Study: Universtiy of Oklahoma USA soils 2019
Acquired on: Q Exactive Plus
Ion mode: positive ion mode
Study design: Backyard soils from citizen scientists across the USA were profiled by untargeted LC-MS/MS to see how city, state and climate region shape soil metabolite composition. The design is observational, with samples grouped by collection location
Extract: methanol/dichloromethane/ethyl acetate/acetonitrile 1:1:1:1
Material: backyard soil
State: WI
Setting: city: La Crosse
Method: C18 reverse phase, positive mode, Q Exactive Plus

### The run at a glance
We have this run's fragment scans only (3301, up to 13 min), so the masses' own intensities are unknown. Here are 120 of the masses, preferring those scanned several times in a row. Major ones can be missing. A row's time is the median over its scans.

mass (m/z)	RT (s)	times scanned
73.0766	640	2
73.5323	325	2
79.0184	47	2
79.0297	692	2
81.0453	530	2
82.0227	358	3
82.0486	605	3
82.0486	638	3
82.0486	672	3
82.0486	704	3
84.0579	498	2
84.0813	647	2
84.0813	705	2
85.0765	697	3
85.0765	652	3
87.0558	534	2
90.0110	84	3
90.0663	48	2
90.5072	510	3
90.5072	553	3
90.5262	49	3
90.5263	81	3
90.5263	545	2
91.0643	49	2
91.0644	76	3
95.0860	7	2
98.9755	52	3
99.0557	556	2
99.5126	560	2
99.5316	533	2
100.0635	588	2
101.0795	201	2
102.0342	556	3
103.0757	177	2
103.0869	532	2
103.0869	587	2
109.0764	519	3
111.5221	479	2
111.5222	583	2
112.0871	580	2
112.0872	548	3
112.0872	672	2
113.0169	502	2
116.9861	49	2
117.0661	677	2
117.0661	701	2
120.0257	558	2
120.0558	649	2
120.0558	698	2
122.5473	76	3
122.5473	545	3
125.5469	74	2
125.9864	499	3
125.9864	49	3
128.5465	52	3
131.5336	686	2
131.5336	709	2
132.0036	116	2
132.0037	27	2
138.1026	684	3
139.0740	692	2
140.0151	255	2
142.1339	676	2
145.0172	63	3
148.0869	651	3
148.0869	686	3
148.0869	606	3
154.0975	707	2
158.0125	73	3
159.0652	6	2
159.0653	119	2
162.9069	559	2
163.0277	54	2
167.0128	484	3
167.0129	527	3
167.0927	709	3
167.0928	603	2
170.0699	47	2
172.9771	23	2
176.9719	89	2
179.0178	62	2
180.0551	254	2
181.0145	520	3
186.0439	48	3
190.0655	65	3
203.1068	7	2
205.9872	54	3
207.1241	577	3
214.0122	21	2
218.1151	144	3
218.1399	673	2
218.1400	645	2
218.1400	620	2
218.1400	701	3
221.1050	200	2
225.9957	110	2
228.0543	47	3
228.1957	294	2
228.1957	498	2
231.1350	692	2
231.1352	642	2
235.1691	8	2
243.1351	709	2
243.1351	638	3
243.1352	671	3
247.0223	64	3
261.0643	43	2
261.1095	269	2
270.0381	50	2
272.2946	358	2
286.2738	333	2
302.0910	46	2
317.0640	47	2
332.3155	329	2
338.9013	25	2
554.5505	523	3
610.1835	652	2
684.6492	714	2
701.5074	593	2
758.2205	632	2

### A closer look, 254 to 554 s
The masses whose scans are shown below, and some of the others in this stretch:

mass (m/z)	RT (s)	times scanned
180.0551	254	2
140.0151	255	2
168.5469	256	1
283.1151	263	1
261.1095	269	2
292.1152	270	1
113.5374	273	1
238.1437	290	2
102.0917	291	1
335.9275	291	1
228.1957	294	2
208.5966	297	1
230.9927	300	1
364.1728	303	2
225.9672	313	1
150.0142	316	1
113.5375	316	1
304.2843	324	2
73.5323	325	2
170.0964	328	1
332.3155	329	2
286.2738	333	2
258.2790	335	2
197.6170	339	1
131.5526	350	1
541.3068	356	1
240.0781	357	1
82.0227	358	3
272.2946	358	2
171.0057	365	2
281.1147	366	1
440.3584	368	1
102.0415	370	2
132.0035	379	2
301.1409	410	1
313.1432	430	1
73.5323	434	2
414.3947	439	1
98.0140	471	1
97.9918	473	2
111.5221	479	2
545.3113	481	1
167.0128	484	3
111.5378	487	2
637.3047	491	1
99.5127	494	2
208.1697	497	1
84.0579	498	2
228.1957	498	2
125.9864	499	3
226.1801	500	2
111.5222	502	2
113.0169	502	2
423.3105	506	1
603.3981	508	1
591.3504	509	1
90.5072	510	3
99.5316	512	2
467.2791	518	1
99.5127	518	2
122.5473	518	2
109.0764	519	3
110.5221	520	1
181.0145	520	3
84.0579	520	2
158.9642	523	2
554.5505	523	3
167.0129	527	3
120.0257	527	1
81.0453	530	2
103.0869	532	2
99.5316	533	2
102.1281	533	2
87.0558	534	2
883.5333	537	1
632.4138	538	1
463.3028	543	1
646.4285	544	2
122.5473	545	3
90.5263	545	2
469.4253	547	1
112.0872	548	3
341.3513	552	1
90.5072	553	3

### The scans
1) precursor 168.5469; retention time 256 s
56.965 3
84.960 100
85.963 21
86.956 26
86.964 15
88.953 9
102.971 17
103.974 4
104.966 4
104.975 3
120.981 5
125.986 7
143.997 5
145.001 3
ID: Likely inorganic or metal-containing ion. Estimated probability 0.80.

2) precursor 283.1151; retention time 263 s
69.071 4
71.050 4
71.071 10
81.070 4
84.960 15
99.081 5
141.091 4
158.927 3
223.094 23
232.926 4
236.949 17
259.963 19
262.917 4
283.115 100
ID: C12H20NaO6+; most likely C12H20O6 as [M+Na]+. No structure assigned.

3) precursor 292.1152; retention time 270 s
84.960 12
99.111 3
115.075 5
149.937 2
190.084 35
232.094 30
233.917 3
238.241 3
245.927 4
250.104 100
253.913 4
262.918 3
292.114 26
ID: Precursor loses C2H2O to 250.104, C2H4O2 to 232.094. Formula: undetermined. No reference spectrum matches.

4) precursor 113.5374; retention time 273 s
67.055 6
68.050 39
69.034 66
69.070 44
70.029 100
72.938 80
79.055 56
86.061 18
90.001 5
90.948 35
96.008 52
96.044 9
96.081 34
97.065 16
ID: Formula: undetermined. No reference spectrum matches.

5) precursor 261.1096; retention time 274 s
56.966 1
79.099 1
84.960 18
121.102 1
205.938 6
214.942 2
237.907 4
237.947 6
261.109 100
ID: Likely inorganic or metal-containing ion. Estimated probability 0.80.

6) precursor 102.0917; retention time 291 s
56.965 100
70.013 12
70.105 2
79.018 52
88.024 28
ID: Ion formula probably C5H12NO+. May be an in-source fragment. Some main peaks are unassigned, so the spectrum may be mixed.

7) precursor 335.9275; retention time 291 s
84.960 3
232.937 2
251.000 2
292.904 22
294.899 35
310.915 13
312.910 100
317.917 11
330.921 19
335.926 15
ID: Likely inorganic or metal-containing ion. Estimated probability 0.80.

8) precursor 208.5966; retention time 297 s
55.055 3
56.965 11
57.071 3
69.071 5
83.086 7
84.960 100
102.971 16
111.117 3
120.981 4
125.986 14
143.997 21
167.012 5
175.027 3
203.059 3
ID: Formula: undetermined. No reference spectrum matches.

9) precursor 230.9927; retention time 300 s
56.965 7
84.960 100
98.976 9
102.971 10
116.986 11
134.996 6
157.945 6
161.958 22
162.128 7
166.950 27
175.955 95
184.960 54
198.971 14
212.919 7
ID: Likely inorganic or metal-containing ion. Estimated probability 0.80.

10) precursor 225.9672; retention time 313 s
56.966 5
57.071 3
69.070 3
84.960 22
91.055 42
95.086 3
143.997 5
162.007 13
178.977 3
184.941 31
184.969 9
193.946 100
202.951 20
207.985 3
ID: Likely inorganic or metal-containing ion. Estimated probability 0.80.

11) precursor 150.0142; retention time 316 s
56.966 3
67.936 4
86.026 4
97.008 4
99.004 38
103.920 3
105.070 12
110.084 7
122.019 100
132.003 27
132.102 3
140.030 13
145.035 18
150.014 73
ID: Precursor loses H2O to 132.003, CO to 122.019. Formula: undetermined. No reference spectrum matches.

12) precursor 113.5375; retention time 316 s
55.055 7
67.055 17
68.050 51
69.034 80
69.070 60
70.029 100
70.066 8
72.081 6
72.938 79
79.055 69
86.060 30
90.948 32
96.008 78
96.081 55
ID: Formula: undetermined. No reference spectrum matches.

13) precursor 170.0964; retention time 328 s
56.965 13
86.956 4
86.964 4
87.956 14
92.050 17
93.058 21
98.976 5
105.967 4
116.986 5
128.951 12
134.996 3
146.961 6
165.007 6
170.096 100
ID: Ion formula probably C12H12N+. This spectrum alone may not be enough to confirm it.

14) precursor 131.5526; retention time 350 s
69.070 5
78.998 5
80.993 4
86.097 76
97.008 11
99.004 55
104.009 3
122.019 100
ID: Formula: undetermined. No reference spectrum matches.

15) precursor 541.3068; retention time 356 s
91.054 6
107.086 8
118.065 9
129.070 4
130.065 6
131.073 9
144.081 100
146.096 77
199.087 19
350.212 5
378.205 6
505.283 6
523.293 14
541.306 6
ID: C34H41N2O4+; most likely C34H40N2O4 as [M+H]+. No structure assigned. Estimated probability 0.81.
Peak formulas, by exact mass: 541.306 C34H41N2O4+ precursor; 378.205 C24H28NO3+; 350.212 C23H28NO2+; 199.087 C12H11N2O+; 146.096 C10H12N+; 144.081 C10H10N+; 130.065 C9H8N+; 118.065 C8H8N+; 107.086 C8H11+; 91.054 C7H7+

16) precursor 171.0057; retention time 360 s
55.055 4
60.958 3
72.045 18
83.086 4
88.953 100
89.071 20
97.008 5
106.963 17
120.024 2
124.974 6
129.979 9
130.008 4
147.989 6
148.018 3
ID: Ion formula probably C8H4NaO3+. This ion alone may not settle the call. Some main peaks are unassigned, so the spectrum may be mixed.

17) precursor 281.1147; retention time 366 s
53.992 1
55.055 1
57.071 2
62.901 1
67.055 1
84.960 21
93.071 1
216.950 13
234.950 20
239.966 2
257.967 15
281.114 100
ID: Ion formula C16H18NaO3+; adduct and structure open. This ion alone may not settle the call.

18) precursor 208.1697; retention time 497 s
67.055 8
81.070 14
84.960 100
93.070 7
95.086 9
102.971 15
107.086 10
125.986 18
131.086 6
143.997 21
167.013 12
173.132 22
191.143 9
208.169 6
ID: Ion formula probably C13H22NO+. Some main peaks are unassigned, so the spectrum may be mixed.

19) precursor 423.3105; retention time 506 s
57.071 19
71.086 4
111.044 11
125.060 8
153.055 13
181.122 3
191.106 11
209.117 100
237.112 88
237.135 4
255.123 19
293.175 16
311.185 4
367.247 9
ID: C25H43O5+; most likely C25H42O5 as [M+H]+. No structure assigned. Estimated probability 0.86.
Peak formulas, by exact mass: 367.247 C21H35O5+ (C4H8 lost); 311.185 C17H27O5+; 293.175 C17H25O4+; 255.123 C13H19O5+; 237.112 C13H17O4+; 209.117 C12H17O3+; 191.106 C12H15O2+; 153.055 C8H9O3+; 125.060 C7H9O2+; 111.044 C6H7O2+; 57.071 C4H9+

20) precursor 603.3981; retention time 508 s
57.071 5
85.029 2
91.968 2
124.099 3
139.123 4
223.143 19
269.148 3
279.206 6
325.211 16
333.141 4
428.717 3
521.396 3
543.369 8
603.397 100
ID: Ion formula probably C32H56N2NaO7+. Estimated probability 0.68.
Peak formulas, by exact mass: 603.397 C32H56N2NaO7+ precursor; 543.369 C31H52NaO6+ (CH4N2O lost); 325.211 C15H30N2NaO4+; 269.148 C11H22N2NaO4+; 139.123 C8H15N2+; 85.029 C4H5O2+; 57.071 C4H9+

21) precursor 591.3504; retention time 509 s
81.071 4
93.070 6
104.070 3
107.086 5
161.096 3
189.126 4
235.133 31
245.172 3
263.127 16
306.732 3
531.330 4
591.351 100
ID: Precursor loses C2H4O2 to 531.330. By mass alone: 107.086 C8H11+, 93.070 C7H9+, 81.071 C6H9+. Formula: undetermined. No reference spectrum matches.

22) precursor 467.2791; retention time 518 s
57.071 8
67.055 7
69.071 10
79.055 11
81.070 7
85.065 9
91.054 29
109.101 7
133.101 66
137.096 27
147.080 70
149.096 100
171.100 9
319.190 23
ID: Ion formula C29H39O5+; adduct and structure open. Estimated probability 0.99.
Peak formulas, by exact mass: 319.190 C19H27O4+; 149.096 C10H13O+; 147.080 C10H11O+; 137.096 C9H13O+; 133.101 C10H13+; 109.101 C8H13+; 91.054 C7H7+; 85.065 C5H9O+; 81.070 C6H9+; 79.055 C6H7+; 69.071 C5H9+; 67.055 C5H7+; 57.071 C4H9+

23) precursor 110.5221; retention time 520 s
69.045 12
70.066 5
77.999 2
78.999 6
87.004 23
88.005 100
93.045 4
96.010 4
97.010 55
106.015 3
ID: Formula: undetermined. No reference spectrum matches.

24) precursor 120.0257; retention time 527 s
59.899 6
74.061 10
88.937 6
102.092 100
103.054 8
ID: Formula: undetermined. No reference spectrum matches.

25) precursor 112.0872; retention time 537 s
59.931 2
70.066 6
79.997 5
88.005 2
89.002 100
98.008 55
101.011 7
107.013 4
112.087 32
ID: C5H10N3+; most likely C5H9N3 as [M+H]+. No structure assigned. Some main peaks are unassigned, so the spectrum may be mixed.

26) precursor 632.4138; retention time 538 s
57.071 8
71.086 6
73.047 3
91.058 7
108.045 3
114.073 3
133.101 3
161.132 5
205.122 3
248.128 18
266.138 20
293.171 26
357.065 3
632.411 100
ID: By mass alone: 161.132 C12H17+, 133.101 C10H13+, 71.086 C5H11+, 57.071 C4H9+. Formula: undetermined. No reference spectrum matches.

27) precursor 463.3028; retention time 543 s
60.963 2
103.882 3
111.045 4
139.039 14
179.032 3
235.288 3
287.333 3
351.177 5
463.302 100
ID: By mass alone: 111.045 C6H7O2+. Tentative formulas, best first: C25H44NaO6+, score 0.15. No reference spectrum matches.

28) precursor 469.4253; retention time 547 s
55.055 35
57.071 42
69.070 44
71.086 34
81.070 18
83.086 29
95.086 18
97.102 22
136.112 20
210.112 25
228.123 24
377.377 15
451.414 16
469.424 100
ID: Probably MG 26:1, C29H56O4, as [M+H]+. Estimated probability 0.84.
Peak formulas, by exact mass: 469.424 C29H57O4+ precursor; 451.414 C29H55O3+ (H2O lost); 377.377 C26H49O+ (C3H8O3 lost); 97.102 C7H13+; 95.086 C7H11+; 83.086 C6H11+; 81.070 C6H9+; 71.086 C5H11+; 69.070 C5H9+; 57.071 C4H9+; 55.055 C4H7+

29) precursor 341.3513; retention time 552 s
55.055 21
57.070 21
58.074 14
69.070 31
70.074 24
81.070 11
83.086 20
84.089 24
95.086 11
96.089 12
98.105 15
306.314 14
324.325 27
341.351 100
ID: Precursor loses NH3 to 324.325, H2O + NH3 to 306.314. By mass alone: 95.086 C7H11+, 83.086 C6H11+, 81.070 C6H9+, 69.070 C5H9+, 57.070 C4H9+, 55.055 C4H7+. Formula: undetermined. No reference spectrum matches.

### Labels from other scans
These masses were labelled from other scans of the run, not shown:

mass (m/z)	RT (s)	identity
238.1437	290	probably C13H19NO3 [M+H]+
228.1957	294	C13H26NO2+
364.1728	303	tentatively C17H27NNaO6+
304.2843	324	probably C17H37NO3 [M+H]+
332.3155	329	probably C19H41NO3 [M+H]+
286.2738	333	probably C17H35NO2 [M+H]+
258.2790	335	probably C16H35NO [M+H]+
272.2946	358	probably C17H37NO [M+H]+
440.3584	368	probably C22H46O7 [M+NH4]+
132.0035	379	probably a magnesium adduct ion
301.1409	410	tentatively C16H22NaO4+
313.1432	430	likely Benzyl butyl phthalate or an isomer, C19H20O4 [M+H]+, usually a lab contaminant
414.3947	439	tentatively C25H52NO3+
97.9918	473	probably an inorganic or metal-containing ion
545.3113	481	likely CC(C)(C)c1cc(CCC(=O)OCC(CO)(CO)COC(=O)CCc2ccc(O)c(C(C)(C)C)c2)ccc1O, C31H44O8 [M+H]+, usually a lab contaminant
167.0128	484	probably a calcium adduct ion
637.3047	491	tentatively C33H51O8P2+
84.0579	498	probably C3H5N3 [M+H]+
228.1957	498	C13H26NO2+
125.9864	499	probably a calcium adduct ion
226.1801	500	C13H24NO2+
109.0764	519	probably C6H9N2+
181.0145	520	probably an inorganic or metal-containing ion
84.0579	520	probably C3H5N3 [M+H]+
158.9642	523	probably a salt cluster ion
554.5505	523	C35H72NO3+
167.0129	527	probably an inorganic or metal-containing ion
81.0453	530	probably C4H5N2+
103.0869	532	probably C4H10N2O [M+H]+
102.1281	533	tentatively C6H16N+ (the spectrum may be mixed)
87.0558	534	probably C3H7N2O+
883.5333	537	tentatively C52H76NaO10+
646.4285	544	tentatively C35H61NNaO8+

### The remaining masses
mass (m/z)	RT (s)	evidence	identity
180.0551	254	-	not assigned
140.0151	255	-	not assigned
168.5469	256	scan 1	probably an inorganic or metal-containing ion
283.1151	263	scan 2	probably C12H20O6 [M+Na]+
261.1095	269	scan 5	probably an inorganic or metal-containing ion
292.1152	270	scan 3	not assigned
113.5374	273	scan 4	not assigned
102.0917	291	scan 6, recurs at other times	tentatively C5H12NO+ (the spectrum may be mixed) (perhaps background, or a peak's tail)
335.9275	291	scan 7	probably an inorganic or metal-containing ion
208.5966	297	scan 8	not assigned
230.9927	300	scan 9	probably an inorganic or metal-containing ion
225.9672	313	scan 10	probably an inorganic or metal-containing ion
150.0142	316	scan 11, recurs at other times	not assigned (perhaps background, or a peak's tail)
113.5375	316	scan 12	not assigned
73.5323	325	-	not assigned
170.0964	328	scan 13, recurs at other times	tentatively C12H12N+ (perhaps background, or a peak's tail)
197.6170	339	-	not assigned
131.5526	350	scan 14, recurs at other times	not assigned (perhaps background, or a peak's tail)
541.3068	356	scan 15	probably C34H40N2O4 [M+H]+
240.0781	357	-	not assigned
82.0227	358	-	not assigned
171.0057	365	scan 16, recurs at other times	tentatively C8H4NaO3+ (the spectrum may be mixed) (perhaps background, or a peak's tail)
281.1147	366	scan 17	probably C16H18NaO3+
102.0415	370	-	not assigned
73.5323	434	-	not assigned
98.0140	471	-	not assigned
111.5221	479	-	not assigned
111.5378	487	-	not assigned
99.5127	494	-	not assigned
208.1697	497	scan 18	tentatively C13H22NO+ (the spectrum may be mixed)
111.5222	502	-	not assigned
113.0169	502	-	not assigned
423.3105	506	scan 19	probably C25H42O5 [M+H]+
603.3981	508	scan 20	tentatively C32H56N2NaO7+
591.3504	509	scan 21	not assigned
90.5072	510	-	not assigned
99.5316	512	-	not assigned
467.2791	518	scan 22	C29H39O5+
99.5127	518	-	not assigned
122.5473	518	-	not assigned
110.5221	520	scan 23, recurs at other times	not assigned (perhaps background, or a peak's tail)
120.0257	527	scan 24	not assigned
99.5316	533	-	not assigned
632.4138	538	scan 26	not assigned
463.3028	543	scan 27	not assigned
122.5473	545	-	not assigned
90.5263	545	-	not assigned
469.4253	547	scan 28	likely MG 26:1, C29H56O4 [M+H]+
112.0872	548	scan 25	probably C5H9N3 [M+H]+ (the spectrum may be mixed)
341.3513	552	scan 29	not assigned
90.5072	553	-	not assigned